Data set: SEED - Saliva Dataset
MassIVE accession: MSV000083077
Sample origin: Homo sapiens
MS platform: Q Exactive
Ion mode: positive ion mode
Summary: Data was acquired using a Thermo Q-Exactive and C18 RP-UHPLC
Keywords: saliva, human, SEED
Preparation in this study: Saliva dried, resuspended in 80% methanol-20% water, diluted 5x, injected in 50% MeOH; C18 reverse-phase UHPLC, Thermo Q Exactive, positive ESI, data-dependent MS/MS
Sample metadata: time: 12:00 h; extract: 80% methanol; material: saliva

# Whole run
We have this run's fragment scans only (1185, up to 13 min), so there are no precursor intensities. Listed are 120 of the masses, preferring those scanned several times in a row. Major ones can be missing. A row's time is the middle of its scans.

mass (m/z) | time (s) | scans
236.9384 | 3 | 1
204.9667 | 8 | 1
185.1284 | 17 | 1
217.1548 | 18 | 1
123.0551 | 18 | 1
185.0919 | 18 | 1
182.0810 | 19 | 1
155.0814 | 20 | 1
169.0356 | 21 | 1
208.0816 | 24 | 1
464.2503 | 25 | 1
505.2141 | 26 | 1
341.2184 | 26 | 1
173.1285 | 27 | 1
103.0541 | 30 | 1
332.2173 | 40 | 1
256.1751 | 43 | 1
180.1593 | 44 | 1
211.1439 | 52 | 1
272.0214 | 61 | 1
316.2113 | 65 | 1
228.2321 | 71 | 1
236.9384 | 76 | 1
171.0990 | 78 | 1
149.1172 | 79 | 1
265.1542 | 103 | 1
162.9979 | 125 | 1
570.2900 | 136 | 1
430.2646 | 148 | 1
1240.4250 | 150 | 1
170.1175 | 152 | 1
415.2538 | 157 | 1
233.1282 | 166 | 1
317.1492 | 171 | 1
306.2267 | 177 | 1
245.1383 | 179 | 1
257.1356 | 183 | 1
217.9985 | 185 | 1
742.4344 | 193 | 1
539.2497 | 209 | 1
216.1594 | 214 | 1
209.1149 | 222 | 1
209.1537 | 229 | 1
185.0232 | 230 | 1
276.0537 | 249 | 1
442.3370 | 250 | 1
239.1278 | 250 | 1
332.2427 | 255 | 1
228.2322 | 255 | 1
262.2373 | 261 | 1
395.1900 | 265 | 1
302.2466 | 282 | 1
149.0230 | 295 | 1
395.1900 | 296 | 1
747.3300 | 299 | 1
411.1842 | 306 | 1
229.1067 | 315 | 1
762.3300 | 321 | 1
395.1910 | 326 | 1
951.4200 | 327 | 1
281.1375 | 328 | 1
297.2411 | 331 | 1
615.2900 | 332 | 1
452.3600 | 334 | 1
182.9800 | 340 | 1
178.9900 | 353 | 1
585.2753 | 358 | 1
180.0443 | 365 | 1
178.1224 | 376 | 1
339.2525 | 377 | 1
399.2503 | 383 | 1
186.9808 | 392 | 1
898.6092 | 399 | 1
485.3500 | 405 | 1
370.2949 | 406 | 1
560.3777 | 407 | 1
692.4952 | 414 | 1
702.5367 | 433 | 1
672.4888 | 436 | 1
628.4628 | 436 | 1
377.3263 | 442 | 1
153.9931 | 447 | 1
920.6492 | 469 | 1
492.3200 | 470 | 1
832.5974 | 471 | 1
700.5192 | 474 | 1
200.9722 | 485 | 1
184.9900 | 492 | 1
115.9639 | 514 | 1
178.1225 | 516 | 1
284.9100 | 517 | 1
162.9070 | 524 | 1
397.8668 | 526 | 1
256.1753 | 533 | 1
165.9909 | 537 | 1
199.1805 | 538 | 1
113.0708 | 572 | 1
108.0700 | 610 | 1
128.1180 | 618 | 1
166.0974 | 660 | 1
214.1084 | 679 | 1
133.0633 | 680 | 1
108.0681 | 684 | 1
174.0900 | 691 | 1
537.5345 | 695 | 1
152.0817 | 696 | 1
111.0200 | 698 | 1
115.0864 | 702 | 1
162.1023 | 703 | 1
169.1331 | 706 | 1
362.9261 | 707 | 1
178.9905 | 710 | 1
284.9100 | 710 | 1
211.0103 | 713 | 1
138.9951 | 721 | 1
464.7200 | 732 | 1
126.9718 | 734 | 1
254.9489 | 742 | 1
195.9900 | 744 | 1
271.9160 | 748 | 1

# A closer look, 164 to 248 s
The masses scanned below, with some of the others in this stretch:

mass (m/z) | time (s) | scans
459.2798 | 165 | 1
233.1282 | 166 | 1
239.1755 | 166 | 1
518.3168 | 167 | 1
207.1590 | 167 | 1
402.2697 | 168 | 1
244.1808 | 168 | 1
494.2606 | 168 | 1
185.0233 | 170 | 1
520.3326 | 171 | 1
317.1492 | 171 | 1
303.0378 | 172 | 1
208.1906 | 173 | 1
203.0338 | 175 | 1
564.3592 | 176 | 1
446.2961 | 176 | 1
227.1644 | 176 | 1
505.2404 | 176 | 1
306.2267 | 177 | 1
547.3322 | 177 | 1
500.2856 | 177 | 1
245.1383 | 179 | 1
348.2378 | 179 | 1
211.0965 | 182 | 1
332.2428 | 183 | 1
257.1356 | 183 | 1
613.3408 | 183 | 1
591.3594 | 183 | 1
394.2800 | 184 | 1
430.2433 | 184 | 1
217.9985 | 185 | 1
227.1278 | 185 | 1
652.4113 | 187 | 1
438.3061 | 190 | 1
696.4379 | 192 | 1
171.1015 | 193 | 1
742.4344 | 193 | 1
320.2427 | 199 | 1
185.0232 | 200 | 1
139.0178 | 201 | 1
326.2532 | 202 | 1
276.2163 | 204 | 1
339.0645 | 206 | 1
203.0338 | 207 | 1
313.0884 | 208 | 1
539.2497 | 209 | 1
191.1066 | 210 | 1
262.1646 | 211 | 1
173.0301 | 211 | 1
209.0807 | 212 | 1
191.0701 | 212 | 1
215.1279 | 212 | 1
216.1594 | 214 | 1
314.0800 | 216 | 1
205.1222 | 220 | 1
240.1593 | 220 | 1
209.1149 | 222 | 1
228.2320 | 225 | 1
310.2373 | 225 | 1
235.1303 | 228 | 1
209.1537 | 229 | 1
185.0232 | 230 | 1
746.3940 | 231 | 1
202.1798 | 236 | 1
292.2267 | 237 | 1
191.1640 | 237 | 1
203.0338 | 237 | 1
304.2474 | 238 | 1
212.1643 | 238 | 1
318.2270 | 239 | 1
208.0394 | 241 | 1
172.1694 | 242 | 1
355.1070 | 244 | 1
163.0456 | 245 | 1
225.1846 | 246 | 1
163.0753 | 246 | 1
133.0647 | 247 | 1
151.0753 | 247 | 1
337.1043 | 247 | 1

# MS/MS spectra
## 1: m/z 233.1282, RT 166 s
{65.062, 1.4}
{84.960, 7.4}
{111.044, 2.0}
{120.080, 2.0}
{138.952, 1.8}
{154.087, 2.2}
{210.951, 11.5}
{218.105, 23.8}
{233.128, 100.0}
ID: Tentative composition C13H17N2O2+. Estimated probability 0.73.
Peaks: 111.044: C6H7O2+ | 120.080: C8H10N+ | 154.087: C8H12NO2+ | 218.105: C12H14N2O2+• | 233.128: precursor

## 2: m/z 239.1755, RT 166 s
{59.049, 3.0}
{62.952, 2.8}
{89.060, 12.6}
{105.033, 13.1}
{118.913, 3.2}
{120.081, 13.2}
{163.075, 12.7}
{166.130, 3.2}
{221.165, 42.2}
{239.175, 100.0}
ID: Composition C13H23N2O2+; not identified further. Estimated probability 0.98.
Peaks: 59.049: C3H7O+ | 105.033: C7H5O+ | 120.081: C8H10N+ | 221.165: C13H21N2O+ | 239.175: precursor

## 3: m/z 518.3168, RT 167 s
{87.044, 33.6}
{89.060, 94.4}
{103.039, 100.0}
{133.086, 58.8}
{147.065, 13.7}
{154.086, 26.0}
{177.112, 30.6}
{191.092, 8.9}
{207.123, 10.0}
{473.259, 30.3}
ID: Composition C22H48NO12+; not identified further. Estimated probability 0.94. Class: Carboxylic acids and derivatives.
Peaks: 87.044: C4H7O2+ | 89.060: C4H9O2+ | 103.039: C4H7O3+ | 133.086: C6H13O3+ | 147.065: C6H11O4+ | 154.086: C8H12NO2+ | 177.112: C8H17O4+ | 191.092: C8H15O5+ | 207.123: C9H19O5+ | 473.259: C20H41O12+

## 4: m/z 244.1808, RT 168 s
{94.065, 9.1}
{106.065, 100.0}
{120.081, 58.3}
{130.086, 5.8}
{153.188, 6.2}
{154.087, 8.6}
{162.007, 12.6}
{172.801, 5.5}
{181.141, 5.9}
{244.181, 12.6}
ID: C15H22N3+; most likely C15H21N3 as [M+H]+. No structure assigned. Estimated probability 0.84.
Possible structures for C15H21N3 [M+H]+ (probability): Nc1ccc(CCCCCCn2ccnc2)cc1 (in silico) 0.15 | 4-(1-imidazol-1-ylhexan-2-yl)aniline, CCCCC(Cn1ccnc1)c1ccc(N)cc1 0.04 | not listed 0.81
Peaks: 94.065: C6H8N+ | 106.065: C7H8N+ | 120.081: C8H10N+ | 244.181: precursor

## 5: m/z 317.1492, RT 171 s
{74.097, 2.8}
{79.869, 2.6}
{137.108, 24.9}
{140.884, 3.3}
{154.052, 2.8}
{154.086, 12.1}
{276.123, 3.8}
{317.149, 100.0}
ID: Tentative composition C17H21N2O4+. Estimated probability 0.54.
Peaks: 74.097: C4H12N+ | 137.108: C8H13N2+ | 154.052: C10H6N2+• | 154.086: C8H12NO2+ | 276.123: C15H18NO4+ | 317.149: precursor

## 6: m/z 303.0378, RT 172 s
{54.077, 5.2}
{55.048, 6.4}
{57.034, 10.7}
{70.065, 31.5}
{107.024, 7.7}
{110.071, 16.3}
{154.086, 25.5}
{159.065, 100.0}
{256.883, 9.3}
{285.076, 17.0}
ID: Small ions: 159.065 C7H11O4+, 154.086 C8H12NO2+, 110.071 C5H8N3+, 70.065 C4H8N+, 57.034 C3H5O+. Often a marker: 110.071 (histidine immonium), 70.065 (proline immonium); isomers are possible. Formula candidates: C10H12N2O7P+, score 0.49; C11H12ClN2O6+, score 0.45.

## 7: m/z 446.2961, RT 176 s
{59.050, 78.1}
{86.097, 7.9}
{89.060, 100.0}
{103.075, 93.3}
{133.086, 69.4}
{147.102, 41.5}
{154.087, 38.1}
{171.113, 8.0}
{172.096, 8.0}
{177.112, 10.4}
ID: Composition C19H44NO10+; not identified further. Estimated probability 1.00. Class: Organooxygen compounds.
Peaks: 59.050: C3H7O+ | 89.060: C4H9O2+ | 103.075: C5H11O2+ | 133.086: C6H13O3+ | 147.102: C7H15O3+ | 154.087: C8H12NO2+ | 172.096: C8H14NO3+ | 177.112: C8H17O4+

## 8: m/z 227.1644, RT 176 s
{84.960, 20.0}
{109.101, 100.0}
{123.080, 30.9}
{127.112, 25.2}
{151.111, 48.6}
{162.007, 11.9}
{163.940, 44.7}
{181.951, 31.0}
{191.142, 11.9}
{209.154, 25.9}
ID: C13H23O3+; most likely C13H22O3 as [M+H]+. No structure assigned. Estimated probability 0.94.
Possible structures for C13H22O3 [M+H]+ (probability): 6,6-dimethyl-2,5,10-undecanetrione, CC(=O)CCCC(C)(C)C(=O)CCC(C)=O 0.19 | not listed 0.81
Peaks: 109.101: C8H13+ | 123.080: C8H11O+ | 127.112: C8H15O+ | 151.111: C10H15O+ | 209.154: C13H21O2+

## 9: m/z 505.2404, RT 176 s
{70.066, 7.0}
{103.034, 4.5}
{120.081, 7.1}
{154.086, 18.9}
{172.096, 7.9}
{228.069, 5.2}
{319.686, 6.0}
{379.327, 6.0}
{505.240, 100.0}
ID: Small ions: 154.086 C8H12NO2+, 120.081 C8H10N+, 70.066 C4H8N+. Often a marker: 120.081 (phenylalanine immonium), 70.066 (proline immonium); isomers are possible.

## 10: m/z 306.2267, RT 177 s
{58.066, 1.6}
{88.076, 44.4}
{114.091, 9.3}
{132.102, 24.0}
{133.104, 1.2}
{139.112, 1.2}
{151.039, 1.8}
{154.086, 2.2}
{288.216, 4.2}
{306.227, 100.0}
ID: Tentative composition C15H32NO5+. Another ion of the same compound would help confirm this. Estimated probability 0.62.
Peaks: 88.076: C4H10NO+ | 114.091: C6H12NO+ | 132.102: C6H14NO2+ | 154.086: C8H12NO2+ | 288.216: C15H30NO4+ | 306.227: precursor

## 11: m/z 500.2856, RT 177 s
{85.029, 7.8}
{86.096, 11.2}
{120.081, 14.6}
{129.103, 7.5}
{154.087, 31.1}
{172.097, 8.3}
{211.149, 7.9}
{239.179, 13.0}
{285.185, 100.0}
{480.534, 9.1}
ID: Tentative composition C25H42NO9+. A better scan would help confirm this. Much of the strong signal is not assigned to this ion.

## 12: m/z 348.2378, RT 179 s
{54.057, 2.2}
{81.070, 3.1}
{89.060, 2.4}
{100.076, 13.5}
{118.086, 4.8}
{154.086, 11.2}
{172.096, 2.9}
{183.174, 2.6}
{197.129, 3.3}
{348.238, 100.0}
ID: Tentative composition C17H34NO6+. Estimated probability 0.52.
Peaks: 81.070: C6H9+ | 89.060: C4H9O2+ | 100.076: C5H10NO+ | 118.086: C5H12NO2+ | 154.086: C8H12NO2+ | 172.096: C8H14NO3+ | 183.174: C12H23O+ | 348.238: precursor

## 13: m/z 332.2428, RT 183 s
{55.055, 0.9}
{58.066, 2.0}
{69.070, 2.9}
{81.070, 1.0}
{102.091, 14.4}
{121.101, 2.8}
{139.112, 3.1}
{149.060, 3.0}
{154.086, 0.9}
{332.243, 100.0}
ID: Formula only (level 4): ion C17H34NO5+; adduct uncertain.
Peaks: 55.055: C4H7+ | 58.066: C3H8N+ | 69.070: C5H9+ | 81.070: C6H9+ | 102.091: C5H12NO+ | 121.101: C9H13+ | 139.112: C9H15O+ | 149.060: C9H9O2+ | 154.086: C8H12NO2+ | 332.243: precursor

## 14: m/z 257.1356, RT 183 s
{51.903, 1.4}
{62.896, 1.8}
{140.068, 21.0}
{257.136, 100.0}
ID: Composition C11H22NaO5+; not identified further. Another ion of the same compound would help confirm this.

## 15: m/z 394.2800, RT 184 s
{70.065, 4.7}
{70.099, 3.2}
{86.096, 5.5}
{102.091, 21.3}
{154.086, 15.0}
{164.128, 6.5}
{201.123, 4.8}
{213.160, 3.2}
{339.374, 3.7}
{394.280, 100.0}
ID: Formula candidates: C19H40NO7+, score 0.59. Under C19H40NO7+: assigned ions: 164.128 C7H18NO3+, 154.086 C8H12NO2+.

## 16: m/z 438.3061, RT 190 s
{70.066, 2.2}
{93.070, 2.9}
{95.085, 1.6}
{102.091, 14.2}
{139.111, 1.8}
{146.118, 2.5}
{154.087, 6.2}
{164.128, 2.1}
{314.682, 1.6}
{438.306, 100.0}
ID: Level 4: C21H44NO8+.
Peaks: 93.070: C7H9+ | 95.085: C7H11+ | 139.111: C9H15O+ | 154.087: C8H12NO2+ | 164.128: C7H18NO3+ | 438.306: precursor

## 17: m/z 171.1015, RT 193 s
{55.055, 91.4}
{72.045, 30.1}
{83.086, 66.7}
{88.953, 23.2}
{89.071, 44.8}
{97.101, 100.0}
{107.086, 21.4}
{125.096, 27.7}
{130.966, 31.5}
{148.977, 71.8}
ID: Composition C9H15O3+; not identified further. Estimated probability 1.00.
Peaks: 55.055: C4H7+ | 83.086: C6H11+ | 97.101: C7H13+ | 107.086: C8H11+ | 125.096: C8H13O+

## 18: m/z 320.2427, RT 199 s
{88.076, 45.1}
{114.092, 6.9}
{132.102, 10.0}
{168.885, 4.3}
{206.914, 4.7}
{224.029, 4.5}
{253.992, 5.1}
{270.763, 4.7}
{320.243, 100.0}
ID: Tentative composition C16H34NO5+. Estimated probability 0.74.
Peaks: 88.076: C4H10NO+ | 114.092: C6H12NO+ | 132.102: C6H14NO2+ | 320.243: precursor

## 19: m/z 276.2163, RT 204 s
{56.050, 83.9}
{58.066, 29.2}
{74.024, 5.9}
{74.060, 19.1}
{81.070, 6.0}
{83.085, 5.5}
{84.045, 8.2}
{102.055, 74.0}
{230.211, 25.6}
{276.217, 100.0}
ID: C14H30NO4+; most likely C14H29NO4 as [M+H]+. No structure assigned. Estimated probability 0.91. Class: Carboxylic acids and derivatives.
Peaks: 56.050: C3H6N+ | 58.066: C3H8N+ | 74.024: C2H4NO2+ | 74.060: C3H8NO+ | 81.070: C6H9+ | 83.085: C6H11+ | 84.045: C4H6NO+ | 102.055: C4H8NO2+ | 230.211: C13H28NO2+ | 276.217: precursor

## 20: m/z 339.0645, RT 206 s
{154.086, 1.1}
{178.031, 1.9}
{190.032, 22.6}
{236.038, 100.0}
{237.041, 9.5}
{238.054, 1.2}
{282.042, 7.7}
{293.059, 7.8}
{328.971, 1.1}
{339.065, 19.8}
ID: C14H15N2O6S+; most likely C14H14N2O6S as [M+H]+. No structure assigned. Estimated probability 0.98.
Peaks: 190.032: C10H8NOS+ | 236.038: C11H10NO3S+ | 293.059: C13H13N2O4S+ | 339.065: precursor

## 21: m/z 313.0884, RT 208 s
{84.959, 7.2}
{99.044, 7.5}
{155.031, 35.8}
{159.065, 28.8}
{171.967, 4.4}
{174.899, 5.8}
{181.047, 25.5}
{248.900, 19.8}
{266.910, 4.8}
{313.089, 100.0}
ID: C12H18NaO8+; most likely C12H18O8 as [M+Na]+. No structure assigned. Estimated probability 0.95.
Possible structures for C12H18O8 [M+Na]+ (probability): COC(=O)CCC(=O)OCCOC(=O)CCC(=O)OC 0.17 | 2-(2-acetyloxypropanoyloxy)ethyl 2-acetyloxypropanoate, CC(=O)OC(C)C(=O)OCCOC(=O)C(C)OC(C)=O 0.11 | 2,3-diacetyloxypropyl 2-acetyloxypropanoate, CC(=O)OCC(COC(=O)C(C)OC(C)=O)OC(C)=O 0.10 | 2-(3-acetyloxypropanoyloxy)ethyl 3-acetyloxypropanoate, CC(=O)OCCC(=O)OCCOC(=O)CCOC(C)=O 0.09 | not listed 0.53
Peaks: 99.044: C5H7O2+ | 155.031: C5H8NaO4+ | 159.065: C7H11O4+ | 181.047: C7H10NaO4+ | 313.089: precursor

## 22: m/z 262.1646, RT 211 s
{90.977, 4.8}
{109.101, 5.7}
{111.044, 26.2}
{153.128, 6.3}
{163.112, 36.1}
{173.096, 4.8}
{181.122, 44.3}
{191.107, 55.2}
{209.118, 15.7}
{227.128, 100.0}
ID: C12H24NO5+; most likely C12H20O5 as [M+NH4]+. No structure assigned. Estimated probability 0.97.
Peaks: 109.101: C8H13+ | 111.044: C6H7O2+ | 153.128: C10H17O+ | 163.112: C11H15O+ | 173.096: C12H13O+ | 181.122: C11H17O2+ | 191.107: C12H15O2+ | 209.118: C12H17O3+ | 227.128: C12H19O4+

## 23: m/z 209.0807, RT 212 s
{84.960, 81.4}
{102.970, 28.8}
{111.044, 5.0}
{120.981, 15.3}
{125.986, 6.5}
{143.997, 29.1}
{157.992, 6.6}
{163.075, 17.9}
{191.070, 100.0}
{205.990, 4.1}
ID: C11H13O4+; most likely C11H12O4 as [M+H]+. No structure assigned. Much of the strong signal is not assigned to this ion.

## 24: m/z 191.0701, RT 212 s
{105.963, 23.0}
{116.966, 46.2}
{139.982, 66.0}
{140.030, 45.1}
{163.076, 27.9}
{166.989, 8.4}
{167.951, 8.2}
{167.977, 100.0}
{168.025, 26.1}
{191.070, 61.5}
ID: Composition C11H11O3+; not identified further. A better scan would help confirm this. Much of the strong signal is not assigned to this ion.

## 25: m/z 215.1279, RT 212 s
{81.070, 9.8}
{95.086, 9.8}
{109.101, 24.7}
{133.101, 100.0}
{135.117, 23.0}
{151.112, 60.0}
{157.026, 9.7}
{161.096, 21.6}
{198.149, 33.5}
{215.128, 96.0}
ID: C11H19O4+; most likely C11H18O4 as [M+H]+. No structure assigned. Estimated probability 0.97.
Peaks: 81.070: C6H9+ | 95.086: C7H11+ | 109.101: C8H13+ | 133.101: C10H13+ | 135.117: C10H15+ | 151.112: C10H15O+ | 161.096: C11H13O+ | 215.128: precursor

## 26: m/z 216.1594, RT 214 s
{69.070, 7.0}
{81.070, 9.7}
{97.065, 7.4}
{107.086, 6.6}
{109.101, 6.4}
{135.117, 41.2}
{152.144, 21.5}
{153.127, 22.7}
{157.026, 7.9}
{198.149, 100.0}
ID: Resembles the [M+H]+ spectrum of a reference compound (CCCC(C)CC(CN)CC(=O)O, m/z 188.1645); the precursor differs by +CO. (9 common, 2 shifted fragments) Likely C11H21NO3, observed as [M+H]+. The scaffold is a hypothesis.
Peaks: 69.070: C5H9+ | 81.070: C6H9+ | 97.065: C6H9O+ | 107.086: C8H11+ | 109.101: C8H13+ | 135.117: C10H15+ | 152.144: C10H18N+ | 153.127: C10H17O+ | 198.149: C11H20NO2+

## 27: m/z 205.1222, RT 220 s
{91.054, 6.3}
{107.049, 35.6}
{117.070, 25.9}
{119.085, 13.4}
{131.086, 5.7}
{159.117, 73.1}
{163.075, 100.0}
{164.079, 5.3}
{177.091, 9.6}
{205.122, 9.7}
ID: Composition C13H17O2+; not identified further. Estimated probability 1.00. Class: Phenylpropanoic acids.
Peaks: 91.054: C7H7+ | 107.049: C7H7O+ | 117.070: C9H9+ | 119.085: C9H11+ | 131.086: C10H11+ | 159.117: C12H15+ | 163.075: C10H11O2+ | 177.091: C11H13O2+ | 205.122: precursor

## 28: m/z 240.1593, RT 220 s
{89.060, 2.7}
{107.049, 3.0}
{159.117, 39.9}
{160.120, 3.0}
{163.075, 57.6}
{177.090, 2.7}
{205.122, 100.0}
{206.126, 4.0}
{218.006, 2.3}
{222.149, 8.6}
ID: Composition C13H22NO3+; not identified further. Estimated probability 1.00. Class: Phenylpropanoic acids.
Peaks: 159.117: C12H15+ | 163.075: C10H11O2+ | 205.122: C13H17O2+ | 222.149: C13H20NO2+

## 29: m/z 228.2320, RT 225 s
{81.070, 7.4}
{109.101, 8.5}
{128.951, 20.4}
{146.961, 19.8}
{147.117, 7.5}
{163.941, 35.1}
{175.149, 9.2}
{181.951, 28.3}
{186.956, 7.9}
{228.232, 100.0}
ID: Likely inorganic or metal-containing ion. Estimated probability 0.80.

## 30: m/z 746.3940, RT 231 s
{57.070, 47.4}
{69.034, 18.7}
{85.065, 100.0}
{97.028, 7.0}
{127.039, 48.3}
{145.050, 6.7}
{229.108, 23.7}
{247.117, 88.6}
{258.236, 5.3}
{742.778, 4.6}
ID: C36H60NO15+; most likely C36H56O15 as [M+NH4]+. No structure assigned. Estimated probability 0.99.
Possible structures for C36H56O15 [M+NH4]+ (probability): C=C1C2CCC3C4(C)CC(OC5OC(CO)C(O)C(OC6OC(CO)C(O)C(O)C6O)C5OC(=O)CC(C)C)CC(C(=O)O)C4CCC3(C2)C1O 0.17 | C=C1C2CCC3C4(C)CC(OC5OC(CO)C(OC6OC(CO)C(O)C(O)C6O)C(O)C5OC(=O)CC(C)C)CC(C(=O)O)C4CCC3(C2)C1O 0.10 | not listed 0.73
Peaks: 57.070: C4H9+ | 69.034: C4H5O+ | 85.065: C5H9O+ | 97.028: C5H5O2+ | 127.039: C6H7O3+ | 145.050: C6H9O4+ | 229.108: C11H17O5+ | 247.117: C11H19O6+

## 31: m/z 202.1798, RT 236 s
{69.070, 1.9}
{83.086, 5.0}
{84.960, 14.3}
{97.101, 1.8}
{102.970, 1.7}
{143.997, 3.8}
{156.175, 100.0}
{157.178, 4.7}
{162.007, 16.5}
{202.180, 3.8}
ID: C11H24NO2+; most likely C11H23NO2 as [M+H]+. No structure assigned. Estimated probability 0.99. Class: Carboxylic acids and derivatives.
Possible structures for C11H23NO2 [M+H]+ (probability): 2-aminoundecanoic acid, CCCCCCCCCC(N)C(=O)O 0.45 | CC(C)CCCCCCC(N)C(=O)O (in silico) 0.07 | not listed 0.48
Peaks: 83.086: C6H11+ | 156.175: C10H22N+ | 202.180: precursor

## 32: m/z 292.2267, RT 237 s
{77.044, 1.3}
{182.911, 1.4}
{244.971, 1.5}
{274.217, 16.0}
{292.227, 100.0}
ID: C18H30NO2+; most likely C18H29NO2 as [M+H]+. No structure assigned. Estimated probability 0.79.
Possible structures (probability): CC12CCC3C(CCC4C(=O)NCCC43C)C1CCC2O as [M+H]+ 0.13 | CC12CCC3C(CCC4NC(=O)CCC43C)C1CCC2O as [M+H]+ 0.05 | CC12CCC3C(CCC45CC34CCC5=O)C1CCC2O as [M+NH4]+ 0.04 | not listed 0.78
Peaks: 274.217: C18H28NO+ | 292.227: precursor

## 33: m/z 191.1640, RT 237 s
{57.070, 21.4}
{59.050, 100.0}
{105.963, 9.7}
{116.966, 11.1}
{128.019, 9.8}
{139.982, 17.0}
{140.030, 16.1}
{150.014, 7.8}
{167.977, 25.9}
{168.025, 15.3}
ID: C10H23O3+; most likely C10H22O3 as [M+H]+. No structure assigned. Estimated probability 0.98. Class: Organooxygen compounds.
Possible structures for C10H22O3 [M+H]+ (probability): 1-(1-butoxypropan-2-yloxy)propan-2-ol, CCCCOCC(C)OCC(C)O 0.21 | 3-(3-butoxypropoxy)propan-1-ol, CCCCOCCCOCCCO (in silico) 0.05 | 2-(2-butoxypropoxy)propan-1-ol, CCCCOC(C)COC(C)CO 0.04 | not listed 0.70
Peaks: 57.070: C4H9+ | 59.050: C3H7O+

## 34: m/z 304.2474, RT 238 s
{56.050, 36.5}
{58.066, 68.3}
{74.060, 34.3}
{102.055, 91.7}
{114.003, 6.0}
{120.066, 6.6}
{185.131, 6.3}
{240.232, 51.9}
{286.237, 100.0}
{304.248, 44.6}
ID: Tentative composition C16H34NO4+. Estimated probability 0.66.
Peaks: 56.050: C3H6N+ | 58.066: C3H8N+ | 74.060: C3H8NO+ | 102.055: C4H8NO2+ | 120.066: C4H10NO3+ | 240.232: C15H30NO+ | 286.237: C16H32NO3+ | 304.248: precursor

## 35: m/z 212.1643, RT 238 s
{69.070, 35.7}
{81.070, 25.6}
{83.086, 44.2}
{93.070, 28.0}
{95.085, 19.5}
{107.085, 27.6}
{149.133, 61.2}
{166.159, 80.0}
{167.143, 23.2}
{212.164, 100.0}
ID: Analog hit: Dodecanedioic acid | O=C(O)CCCCCCCCCCC(=O)O | [M+H-H2O]+ | delta -0.9840 | +HN -O. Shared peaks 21, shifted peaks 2. Ion formula C12H22NO2+. Treat the relationship as a lead only.
Peaks: 69.070: C5H9+ | 81.070: C6H9+ | 83.086: C6H11+ | 93.070: C7H9+ | 95.085: C7H11+ | 107.085: C8H11+ | 149.133: C11H17+ | 166.159: C11H20N+ | 167.143: C11H19O+ | 212.164: precursor

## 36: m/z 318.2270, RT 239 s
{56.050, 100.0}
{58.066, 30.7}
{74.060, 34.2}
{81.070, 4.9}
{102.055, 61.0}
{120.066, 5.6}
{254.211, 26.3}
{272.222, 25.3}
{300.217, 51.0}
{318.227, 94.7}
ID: C16H32NO5+; most likely C16H31NO5 as [M+H]+. No structure assigned. Estimated probability 0.99. Class: Carboxylic acids and derivatives.
Peaks: 56.050: C3H6N+ | 58.066: C3H8N+ | 74.060: C3H8NO+ | 81.070: C6H9+ | 102.055: C4H8NO2+ | 120.066: C4H10NO3+ | 254.211: C15H28NO2+ | 272.222: C15H30NO3+ | 300.217: C16H30NO4+ | 318.227: precursor

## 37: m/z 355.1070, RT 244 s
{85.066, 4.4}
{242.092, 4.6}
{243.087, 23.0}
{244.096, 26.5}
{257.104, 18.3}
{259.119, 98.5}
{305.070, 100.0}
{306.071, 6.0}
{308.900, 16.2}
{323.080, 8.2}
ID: C14H19N4O5S+; most likely C14H18N4O5S as [M+H]+. No structure assigned. Estimated probability 0.96.
Peaks: 85.066: C5H9O+ | 242.092: C13H12N3O2+ | 243.087: C12H11N4O2+ | 244.096: C12H12N4O2+• | 257.104: C13H13N4O2+ | 259.119: C13H15N4O2+ | 305.070: C13H13N4O3S+ | 323.080: C13H15N4O4S+

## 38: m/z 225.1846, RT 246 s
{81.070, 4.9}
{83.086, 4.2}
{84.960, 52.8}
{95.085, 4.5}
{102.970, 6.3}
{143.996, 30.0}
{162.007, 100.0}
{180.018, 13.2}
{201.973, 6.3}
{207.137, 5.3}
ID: Tentative composition C14H25O2+. This spectrum alone may not be enough to confirm it. Much of the strong signal is not assigned to this ion.

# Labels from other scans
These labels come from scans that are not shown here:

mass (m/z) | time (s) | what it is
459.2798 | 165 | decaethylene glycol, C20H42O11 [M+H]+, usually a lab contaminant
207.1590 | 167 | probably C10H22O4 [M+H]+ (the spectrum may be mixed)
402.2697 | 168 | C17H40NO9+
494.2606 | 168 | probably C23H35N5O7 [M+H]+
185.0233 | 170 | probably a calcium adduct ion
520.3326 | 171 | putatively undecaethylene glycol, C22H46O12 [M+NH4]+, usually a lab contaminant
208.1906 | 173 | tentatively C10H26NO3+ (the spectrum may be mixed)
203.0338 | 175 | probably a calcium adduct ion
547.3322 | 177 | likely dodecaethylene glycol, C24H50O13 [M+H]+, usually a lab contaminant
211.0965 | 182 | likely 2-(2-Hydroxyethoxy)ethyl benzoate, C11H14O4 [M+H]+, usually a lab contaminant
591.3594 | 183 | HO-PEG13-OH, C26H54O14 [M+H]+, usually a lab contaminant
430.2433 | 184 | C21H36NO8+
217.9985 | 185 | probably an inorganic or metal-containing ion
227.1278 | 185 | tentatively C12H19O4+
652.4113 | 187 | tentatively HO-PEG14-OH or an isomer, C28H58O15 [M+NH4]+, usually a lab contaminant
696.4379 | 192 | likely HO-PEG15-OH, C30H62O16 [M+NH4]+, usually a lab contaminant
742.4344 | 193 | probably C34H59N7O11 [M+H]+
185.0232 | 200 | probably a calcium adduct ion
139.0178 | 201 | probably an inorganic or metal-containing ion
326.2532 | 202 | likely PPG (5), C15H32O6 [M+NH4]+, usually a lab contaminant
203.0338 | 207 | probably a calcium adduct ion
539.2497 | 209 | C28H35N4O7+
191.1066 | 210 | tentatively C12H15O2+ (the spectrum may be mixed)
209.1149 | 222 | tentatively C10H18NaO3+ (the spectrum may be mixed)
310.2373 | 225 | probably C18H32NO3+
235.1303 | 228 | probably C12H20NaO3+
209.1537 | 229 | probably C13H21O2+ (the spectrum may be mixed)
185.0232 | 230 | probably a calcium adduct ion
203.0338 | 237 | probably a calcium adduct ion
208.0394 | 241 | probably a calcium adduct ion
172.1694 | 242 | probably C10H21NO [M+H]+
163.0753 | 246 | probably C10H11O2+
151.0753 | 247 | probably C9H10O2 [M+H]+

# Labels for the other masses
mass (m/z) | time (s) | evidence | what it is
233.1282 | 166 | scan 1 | tentatively C13H17N2O2+
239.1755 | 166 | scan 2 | C13H23N2O2+
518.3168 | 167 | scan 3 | C22H48NO12+
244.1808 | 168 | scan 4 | probably C15H21N3 [M+H]+
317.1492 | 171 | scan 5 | tentatively C17H21N2O4+
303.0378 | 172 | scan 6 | no label
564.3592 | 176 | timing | probably [M+NH4]+ of the molecule that gives 547.3322 (likely dodecaethylene glycol), usually a lab contaminant
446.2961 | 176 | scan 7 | C19H44NO10+
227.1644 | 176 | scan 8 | probably C13H22O3 [M+H]+
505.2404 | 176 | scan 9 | no label
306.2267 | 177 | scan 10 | tentatively C15H32NO5+
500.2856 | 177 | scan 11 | tentatively C25H42NO9+ (the spectrum may be mixed)
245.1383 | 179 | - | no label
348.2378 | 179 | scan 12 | tentatively C17H34NO6+
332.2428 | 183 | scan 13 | C17H34NO5+
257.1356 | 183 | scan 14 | probably C11H22NaO5+
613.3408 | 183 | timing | probably [M+Na]+ of the molecule that gives 591.3594 (HO-PEG13-OH), usually a lab contaminant
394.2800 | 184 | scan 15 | no label
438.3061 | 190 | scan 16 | C21H44NO8+
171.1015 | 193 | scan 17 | C9H15O3+
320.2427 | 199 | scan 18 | tentatively C16H34NO5+
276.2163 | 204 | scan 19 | probably C14H29NO4 [M+H]+
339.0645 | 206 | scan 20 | probably C14H14N2O6S [M+H]+
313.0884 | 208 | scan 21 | probably C12H18O8 [M+Na]+
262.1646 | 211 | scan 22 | probably C12H20O5 [M+NH4]+
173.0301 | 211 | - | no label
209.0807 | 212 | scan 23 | probably C11H12O4 [M+H]+ (the spectrum may be mixed)
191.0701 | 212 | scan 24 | probably C11H11O3+ (the spectrum may be mixed)
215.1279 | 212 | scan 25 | probably C11H18O4 [M+H]+
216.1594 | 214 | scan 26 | probably C11H21NO3 [M+H]+
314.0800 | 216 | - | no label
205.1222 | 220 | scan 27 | C13H17O2+
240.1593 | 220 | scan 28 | C13H22NO3+
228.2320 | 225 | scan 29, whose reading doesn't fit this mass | no label
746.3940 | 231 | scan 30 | probably C36H56O15 [M+NH4]+
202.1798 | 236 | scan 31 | probably C11H23NO2 [M+H]+
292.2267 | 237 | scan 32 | probably C18H29NO2 [M+H]+
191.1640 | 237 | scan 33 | probably C10H22O3 [M+H]+
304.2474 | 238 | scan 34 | tentatively C16H34NO4+
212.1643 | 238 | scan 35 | C12H22NO2+
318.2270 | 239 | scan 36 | probably C16H31NO5 [M+H]+
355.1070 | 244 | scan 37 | probably C14H18N4O5S [M+H]+
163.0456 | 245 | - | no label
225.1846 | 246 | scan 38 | tentatively C14H25O2+ (the spectrum may be mixed)
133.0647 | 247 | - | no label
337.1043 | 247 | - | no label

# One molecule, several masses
- At 177 s, 2 masses probably come from one molecule, likely dodecaethylene glycol (C24H50O13), usually a lab contaminant: 547.3322 [M+H]+ and 564.3592 [M+NH4]+.
- At 183 s, 2 masses probably come from one molecule, HO-PEG13-OH (C26H54O14), usually a lab contaminant: 591.3594 [M+H]+ and 613.3408 [M+Na]+.